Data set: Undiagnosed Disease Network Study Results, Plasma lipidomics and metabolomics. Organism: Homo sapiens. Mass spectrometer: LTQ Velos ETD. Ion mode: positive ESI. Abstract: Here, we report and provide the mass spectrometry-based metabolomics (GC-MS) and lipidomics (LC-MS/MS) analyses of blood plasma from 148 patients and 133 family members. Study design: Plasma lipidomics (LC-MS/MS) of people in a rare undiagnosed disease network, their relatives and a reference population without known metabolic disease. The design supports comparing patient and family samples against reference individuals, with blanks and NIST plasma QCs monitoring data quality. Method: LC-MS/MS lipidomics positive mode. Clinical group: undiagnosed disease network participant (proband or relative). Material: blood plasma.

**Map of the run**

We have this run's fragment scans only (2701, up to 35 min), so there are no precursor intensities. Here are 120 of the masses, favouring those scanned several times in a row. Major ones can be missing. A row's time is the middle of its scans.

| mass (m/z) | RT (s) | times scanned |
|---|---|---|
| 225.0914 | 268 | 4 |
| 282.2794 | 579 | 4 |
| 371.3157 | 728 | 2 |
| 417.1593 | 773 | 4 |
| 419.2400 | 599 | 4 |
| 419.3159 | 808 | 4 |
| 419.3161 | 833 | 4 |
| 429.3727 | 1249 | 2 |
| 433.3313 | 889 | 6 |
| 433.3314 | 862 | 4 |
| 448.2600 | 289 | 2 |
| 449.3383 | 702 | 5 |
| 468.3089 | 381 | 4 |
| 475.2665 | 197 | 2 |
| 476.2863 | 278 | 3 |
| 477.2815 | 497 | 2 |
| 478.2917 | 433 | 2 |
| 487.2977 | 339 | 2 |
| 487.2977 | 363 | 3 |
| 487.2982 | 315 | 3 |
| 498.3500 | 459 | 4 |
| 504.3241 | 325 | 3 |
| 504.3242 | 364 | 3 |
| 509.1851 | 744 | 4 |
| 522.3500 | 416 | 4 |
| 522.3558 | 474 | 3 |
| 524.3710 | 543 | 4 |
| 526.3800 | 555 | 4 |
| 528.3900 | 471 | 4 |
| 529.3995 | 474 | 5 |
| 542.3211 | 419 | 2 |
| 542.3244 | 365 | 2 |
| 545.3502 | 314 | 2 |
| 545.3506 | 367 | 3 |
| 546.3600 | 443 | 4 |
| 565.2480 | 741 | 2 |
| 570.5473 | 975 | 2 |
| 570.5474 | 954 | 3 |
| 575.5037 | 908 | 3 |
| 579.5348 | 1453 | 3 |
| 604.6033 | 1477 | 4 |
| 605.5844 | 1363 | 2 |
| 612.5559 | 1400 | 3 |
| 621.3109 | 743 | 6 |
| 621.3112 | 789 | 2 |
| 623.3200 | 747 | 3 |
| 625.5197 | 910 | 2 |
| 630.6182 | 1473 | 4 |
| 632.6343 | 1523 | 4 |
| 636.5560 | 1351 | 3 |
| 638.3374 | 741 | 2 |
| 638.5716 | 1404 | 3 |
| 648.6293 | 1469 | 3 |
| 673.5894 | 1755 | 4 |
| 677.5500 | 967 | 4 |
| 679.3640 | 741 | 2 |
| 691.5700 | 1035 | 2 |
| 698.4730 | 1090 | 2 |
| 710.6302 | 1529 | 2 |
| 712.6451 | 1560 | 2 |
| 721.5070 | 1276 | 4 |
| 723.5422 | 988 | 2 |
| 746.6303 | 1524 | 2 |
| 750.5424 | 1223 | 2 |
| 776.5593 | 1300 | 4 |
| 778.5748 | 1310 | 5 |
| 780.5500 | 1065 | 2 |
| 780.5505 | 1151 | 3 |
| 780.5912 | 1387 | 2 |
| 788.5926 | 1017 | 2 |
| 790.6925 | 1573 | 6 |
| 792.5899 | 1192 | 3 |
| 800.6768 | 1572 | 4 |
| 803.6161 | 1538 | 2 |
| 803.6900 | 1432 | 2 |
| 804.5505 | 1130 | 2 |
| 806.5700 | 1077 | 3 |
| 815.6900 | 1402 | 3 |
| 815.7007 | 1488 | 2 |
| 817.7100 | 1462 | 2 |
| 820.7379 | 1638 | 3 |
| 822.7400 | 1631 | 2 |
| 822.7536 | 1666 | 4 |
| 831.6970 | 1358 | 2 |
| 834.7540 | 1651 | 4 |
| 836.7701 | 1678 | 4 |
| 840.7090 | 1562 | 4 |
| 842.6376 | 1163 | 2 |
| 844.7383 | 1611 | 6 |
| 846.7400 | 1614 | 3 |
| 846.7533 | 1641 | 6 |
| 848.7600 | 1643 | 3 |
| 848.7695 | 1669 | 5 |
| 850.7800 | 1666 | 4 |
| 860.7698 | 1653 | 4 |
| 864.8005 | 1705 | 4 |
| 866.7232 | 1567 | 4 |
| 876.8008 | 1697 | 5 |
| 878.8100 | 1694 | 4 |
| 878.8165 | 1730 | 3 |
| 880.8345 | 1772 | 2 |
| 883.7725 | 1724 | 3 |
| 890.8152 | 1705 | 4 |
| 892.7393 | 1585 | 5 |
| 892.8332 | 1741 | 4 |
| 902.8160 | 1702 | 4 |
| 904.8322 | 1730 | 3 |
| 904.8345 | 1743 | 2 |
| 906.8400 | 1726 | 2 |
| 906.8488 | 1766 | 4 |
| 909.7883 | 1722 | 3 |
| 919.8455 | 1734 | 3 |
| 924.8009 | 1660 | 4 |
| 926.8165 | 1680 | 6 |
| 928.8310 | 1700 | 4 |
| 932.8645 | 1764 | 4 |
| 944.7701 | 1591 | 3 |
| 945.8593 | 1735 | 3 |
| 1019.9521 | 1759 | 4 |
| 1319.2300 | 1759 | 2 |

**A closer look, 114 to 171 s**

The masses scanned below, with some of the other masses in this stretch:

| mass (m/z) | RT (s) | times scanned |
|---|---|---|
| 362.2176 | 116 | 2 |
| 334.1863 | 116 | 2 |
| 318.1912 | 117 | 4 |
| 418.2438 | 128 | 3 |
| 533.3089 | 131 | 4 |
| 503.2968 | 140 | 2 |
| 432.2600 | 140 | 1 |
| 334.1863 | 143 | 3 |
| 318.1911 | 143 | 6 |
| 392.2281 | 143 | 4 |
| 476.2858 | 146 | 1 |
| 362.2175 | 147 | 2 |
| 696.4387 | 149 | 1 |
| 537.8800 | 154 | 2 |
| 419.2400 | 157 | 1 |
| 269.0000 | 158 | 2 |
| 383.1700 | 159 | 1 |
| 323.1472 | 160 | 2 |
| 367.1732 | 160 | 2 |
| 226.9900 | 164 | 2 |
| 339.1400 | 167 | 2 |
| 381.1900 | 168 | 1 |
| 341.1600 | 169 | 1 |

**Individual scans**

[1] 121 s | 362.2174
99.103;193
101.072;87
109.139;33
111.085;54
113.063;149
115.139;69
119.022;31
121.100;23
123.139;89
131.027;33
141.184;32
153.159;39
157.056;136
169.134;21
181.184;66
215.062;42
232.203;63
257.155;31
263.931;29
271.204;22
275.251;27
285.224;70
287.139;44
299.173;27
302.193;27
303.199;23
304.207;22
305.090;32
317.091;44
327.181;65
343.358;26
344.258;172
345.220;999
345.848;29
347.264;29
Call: Ion formula C17H32NO7+; adduct and structure open. A better scan would help confirm this. Some main peaks are unassigned, so the spectrum may be mixed.

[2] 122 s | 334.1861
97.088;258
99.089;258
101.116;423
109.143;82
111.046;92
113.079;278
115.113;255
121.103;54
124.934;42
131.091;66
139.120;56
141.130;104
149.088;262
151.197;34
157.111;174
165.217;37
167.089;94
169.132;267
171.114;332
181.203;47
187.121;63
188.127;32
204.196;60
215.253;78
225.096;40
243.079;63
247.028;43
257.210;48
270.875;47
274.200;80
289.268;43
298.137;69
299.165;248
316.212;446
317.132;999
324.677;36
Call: Tentative composition C15H28NO7+. A better scan would help confirm this. Some main peaks are unassigned, so the spectrum may be mixed.

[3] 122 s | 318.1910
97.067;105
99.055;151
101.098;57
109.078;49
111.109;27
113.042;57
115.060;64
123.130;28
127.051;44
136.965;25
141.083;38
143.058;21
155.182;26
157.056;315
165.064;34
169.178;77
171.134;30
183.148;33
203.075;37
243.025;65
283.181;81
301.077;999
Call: Ion formula C15H28NO6+; adduct and structure open. A better scan would help confirm this. Some main peaks are unassigned, so the spectrum may be mixed.

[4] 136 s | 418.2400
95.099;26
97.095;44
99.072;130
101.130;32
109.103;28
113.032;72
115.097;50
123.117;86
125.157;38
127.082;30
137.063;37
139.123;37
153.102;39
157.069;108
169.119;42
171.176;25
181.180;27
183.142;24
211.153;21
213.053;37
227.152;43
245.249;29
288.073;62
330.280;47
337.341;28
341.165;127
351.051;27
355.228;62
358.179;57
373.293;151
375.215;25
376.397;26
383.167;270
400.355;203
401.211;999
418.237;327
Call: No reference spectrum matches. No formula scored well. By mass alone: 123.117 C9H15+, 115.097 C4H11N4+.

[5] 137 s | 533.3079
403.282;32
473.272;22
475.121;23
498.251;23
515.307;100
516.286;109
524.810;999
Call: Tentative composition C28H46NaO8+. A better scan would help confirm this. Some main peaks are unassigned, so the spectrum may be mixed.

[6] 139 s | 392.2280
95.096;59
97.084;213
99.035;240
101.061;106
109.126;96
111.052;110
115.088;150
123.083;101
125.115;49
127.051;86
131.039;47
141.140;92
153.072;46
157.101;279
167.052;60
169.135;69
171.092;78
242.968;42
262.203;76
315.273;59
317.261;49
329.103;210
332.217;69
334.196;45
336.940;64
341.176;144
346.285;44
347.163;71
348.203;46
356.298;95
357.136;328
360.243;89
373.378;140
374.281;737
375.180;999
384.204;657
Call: Tentative composition C18H34NO8+. A better scan would help confirm this. Some main peaks are unassigned, so the spectrum may be mixed.

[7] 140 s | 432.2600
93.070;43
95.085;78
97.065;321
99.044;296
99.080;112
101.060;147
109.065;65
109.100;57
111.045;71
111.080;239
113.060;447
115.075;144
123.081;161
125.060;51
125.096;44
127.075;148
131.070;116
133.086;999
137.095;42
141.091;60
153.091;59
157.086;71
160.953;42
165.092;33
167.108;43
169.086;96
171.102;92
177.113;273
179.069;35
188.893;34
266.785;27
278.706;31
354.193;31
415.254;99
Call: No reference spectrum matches. Formula candidates: C21H38NO8+, score 0.50. By mass alone: 171.102 C9H15O3+, 157.086 C8H13O3+, 141.091 C8H13O2+, 133.086 C6H13O3+, 131.070 C6H11O3+, 125.060 C7H9O2+, 123.081 C8H11O+, 115.075 C6H11O2+, 113.060 C6H9O2+, 111.080 C7H11O+, 111.045 C6H7O2+, 109.065 C7H9O+, 101.060 C5H9O2+, 99.044 C5H7O2+, 97.065 C6H9O+, 95.085 C7H11+.

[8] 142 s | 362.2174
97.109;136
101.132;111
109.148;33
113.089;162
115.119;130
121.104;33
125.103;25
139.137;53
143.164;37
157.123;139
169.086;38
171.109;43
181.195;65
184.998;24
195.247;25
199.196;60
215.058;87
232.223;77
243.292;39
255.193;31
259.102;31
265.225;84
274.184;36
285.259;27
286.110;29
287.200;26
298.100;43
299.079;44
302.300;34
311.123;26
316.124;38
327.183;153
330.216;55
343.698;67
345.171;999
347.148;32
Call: Ion formula C17H32NO7+; adduct and structure open. A better scan would help confirm this.

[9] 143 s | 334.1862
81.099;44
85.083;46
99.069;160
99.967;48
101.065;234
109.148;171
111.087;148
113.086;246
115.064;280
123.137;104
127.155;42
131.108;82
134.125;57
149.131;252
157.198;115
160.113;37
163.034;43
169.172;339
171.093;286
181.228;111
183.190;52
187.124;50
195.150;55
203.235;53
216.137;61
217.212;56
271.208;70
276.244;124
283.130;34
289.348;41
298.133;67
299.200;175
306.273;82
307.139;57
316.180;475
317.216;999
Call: Tentative composition C15H28NO7+. A better scan would help confirm this. Some main peaks are unassigned, so the spectrum may be mixed.

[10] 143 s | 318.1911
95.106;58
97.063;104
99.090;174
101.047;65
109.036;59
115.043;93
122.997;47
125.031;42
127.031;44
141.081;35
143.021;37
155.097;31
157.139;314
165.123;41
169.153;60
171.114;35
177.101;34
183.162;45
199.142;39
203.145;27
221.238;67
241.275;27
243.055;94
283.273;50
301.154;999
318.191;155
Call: Ion formula C15H28NO6+; adduct and structure open. A better scan would help confirm this.

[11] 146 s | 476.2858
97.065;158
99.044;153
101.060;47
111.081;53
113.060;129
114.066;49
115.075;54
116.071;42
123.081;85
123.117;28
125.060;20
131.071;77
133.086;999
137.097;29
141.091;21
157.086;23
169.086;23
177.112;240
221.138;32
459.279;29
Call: Tentative composition C23H42NO9+. Confidence 0.75.
Assigned peaks: 97.065 = C6H9O+; 99.044 = C5H7O2+; 101.060 = C5H9O2+; 111.081 = C7H11O+; 113.060 = C6H9O2+; 115.075 = C6H11O2+; 123.081 = C8H11O+; 131.071 = C6H11O3+; 133.086 = C6H13O3+; 177.112 = C8H17O4+

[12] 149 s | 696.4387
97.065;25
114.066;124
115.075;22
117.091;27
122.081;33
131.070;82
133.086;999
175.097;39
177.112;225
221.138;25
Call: Tentatively HO-PEG15-OH, OCCOCCOCCOCCOCCOCCOCCOCCOCCOCCOCCOCCOCCOCCOCCO (C30H62O16, [M+NH4]+). Confidence 0.60. Likely class: Organooxygen compounds.
Assigned peaks: 131.070 = C6H11O3+; 133.086 = C6H13O3+; 177.112 = C8H17O4+
Candidates for C30H62O16 [M+NH4]+, with the chance of each: HO-PEG15-OH, OCCOCCOCCOCCOCCOCCOCCOCCOCCOCCOCCOCCOCCOCCOCCO: 60%; none of these: 40%

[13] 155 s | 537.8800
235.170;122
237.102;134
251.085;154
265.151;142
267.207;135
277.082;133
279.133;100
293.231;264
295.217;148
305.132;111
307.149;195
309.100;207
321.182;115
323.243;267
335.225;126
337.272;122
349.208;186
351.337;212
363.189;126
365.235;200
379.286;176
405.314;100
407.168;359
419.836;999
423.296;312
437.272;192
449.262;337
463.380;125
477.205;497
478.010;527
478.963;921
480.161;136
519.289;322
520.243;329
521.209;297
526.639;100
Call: Likely inorganic or metal-containing ion. A better scan would help confirm this. Confidence 0.78.

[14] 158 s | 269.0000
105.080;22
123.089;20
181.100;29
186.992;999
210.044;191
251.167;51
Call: Tentative composition C10H7Cl2N4O+. A better scan would help confirm this.

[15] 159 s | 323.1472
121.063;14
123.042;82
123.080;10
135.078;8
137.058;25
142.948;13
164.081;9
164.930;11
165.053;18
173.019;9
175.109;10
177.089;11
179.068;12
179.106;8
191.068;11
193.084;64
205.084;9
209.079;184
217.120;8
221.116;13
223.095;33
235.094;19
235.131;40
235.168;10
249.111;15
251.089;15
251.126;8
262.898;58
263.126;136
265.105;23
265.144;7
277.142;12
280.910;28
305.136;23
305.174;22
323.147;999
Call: Likely formula C15H24O6 ([M+Na]+, ion C15H24NaO6+). Confidence 0.75.
Assigned peaks: 121.063 = C6H10NaO+; 123.042 = C5H8NaO2+; 123.080 = C8H11O+; 135.078 = C7H12NaO+; 137.058 = C6H10NaO2+; 165.053 = C7H10NaO3+; 175.109 = C10H16NaO+; 177.089 = C9H14NaO2+; 179.068 = C8H12NaO3+; 179.106 = C11H15O2+; 191.068 = C9H12NaO3+; 193.084 = C9H14NaO3+; 205.084 = C10H14NaO3+; 209.079 = C9H14NaO4+; 217.120 = C12H18NaO2+; 221.116 = C11H18NaO3+; 223.095 = C10H16NaO4+; 235.094 = C11H16NaO4+ (C4H8O2 lost); 235.131 = C12H20NaO3+ (C3H4O3 lost); 235.168 = C13H24NaO2+ (C2O4 lost); 249.111 = C12H18NaO4+ (C3H6O2 lost); 251.089 = C11H16NaO5+ (C4H8O lost); 251.126 = C12H20NaO4+ (C3H4O2 lost); 263.126 = C13H20NaO4+ (C2H4O2 lost); 265.105 = C12H18NaO5+ (C3H6O lost); 265.144 = C15H21O4+; 277.142 = C14H22NaO4+ (CH2O2 lost); 305.136 = C15H22NaO5+ (H2O lost); 323.147 = C15H24NaO6+ precursor

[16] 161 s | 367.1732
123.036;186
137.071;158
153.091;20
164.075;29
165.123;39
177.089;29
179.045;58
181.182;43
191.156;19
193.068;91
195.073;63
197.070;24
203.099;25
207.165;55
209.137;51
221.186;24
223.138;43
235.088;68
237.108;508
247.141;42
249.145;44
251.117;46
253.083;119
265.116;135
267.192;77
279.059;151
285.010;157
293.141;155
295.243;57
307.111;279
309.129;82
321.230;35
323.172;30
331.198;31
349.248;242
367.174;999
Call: Tentative composition C17H28NaO7+. A better scan would help confirm this.

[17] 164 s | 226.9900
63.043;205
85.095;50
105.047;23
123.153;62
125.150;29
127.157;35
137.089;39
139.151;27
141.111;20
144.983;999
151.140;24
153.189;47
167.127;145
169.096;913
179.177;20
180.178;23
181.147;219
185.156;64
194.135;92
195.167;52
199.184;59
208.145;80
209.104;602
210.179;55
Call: Likely inorganic or metal-containing ion. A better scan would help confirm this. Confidence 0.78.

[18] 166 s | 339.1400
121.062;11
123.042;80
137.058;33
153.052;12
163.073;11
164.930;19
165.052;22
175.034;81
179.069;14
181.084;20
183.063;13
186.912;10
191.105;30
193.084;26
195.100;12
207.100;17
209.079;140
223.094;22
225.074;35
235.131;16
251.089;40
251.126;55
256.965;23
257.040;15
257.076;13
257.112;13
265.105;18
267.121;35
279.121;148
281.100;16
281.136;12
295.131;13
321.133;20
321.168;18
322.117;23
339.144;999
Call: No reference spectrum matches. No formula scored well.

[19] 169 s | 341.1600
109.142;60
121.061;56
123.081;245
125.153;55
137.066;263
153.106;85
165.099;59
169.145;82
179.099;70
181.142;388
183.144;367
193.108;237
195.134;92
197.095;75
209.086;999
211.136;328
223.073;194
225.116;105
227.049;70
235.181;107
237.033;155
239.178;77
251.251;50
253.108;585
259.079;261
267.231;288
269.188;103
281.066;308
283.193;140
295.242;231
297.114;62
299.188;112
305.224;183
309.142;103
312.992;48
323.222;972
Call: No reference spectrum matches. No formula scored well. By mass alone: 169.145 C8H17N4+, 123.081 C8H11O+.

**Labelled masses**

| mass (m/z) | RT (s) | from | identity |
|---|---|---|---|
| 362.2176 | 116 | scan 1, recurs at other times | probably C17H32NO7+ (the spectrum may be mixed) (perhaps background, or a peak's tail) |
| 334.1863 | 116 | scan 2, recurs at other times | tentatively C15H28NO7+ (the spectrum may be mixed) (perhaps background, or a peak's tail) |
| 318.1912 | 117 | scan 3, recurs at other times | probably C15H28NO6+ (the spectrum may be mixed) (perhaps background, or a peak's tail) |
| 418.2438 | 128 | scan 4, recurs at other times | not assigned (perhaps background, or a peak's tail) |
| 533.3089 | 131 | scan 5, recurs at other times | tentatively C28H46NaO8+ (the spectrum may be mixed) (perhaps background, or a peak's tail) |
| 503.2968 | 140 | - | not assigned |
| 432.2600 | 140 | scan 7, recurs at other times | not assigned (perhaps background, or a peak's tail) |
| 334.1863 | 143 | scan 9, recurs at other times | tentatively C15H28NO7+ (the spectrum may be mixed) (perhaps background, or a peak's tail) |
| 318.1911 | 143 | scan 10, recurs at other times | probably C15H28NO6+ (perhaps background, or a peak's tail) |
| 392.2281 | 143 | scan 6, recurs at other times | tentatively C18H34NO8+ (the spectrum may be mixed) (perhaps background, or a peak's tail) |
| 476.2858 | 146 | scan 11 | tentatively C23H42NO9+ |
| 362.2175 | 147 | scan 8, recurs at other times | probably C17H32NO7+ (perhaps background, or a peak's tail) |
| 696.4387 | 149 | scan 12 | tentatively HO-PEG15-OH, C30H62O16 [M+NH4]+, usually a lab contaminant |
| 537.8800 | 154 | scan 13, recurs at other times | probably an inorganic or metal-containing ion (perhaps background, or a peak's tail) |
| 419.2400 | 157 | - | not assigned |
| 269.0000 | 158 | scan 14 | tentatively C10H7Cl2N4O+ |
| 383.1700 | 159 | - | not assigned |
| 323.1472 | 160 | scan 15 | probably C15H24O6 [M+Na]+ |
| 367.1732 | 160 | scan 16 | tentatively C17H28NaO7+ |
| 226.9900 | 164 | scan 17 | probably an inorganic or metal-containing ion |
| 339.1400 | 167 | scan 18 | not assigned |
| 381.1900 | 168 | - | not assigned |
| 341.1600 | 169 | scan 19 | not assigned |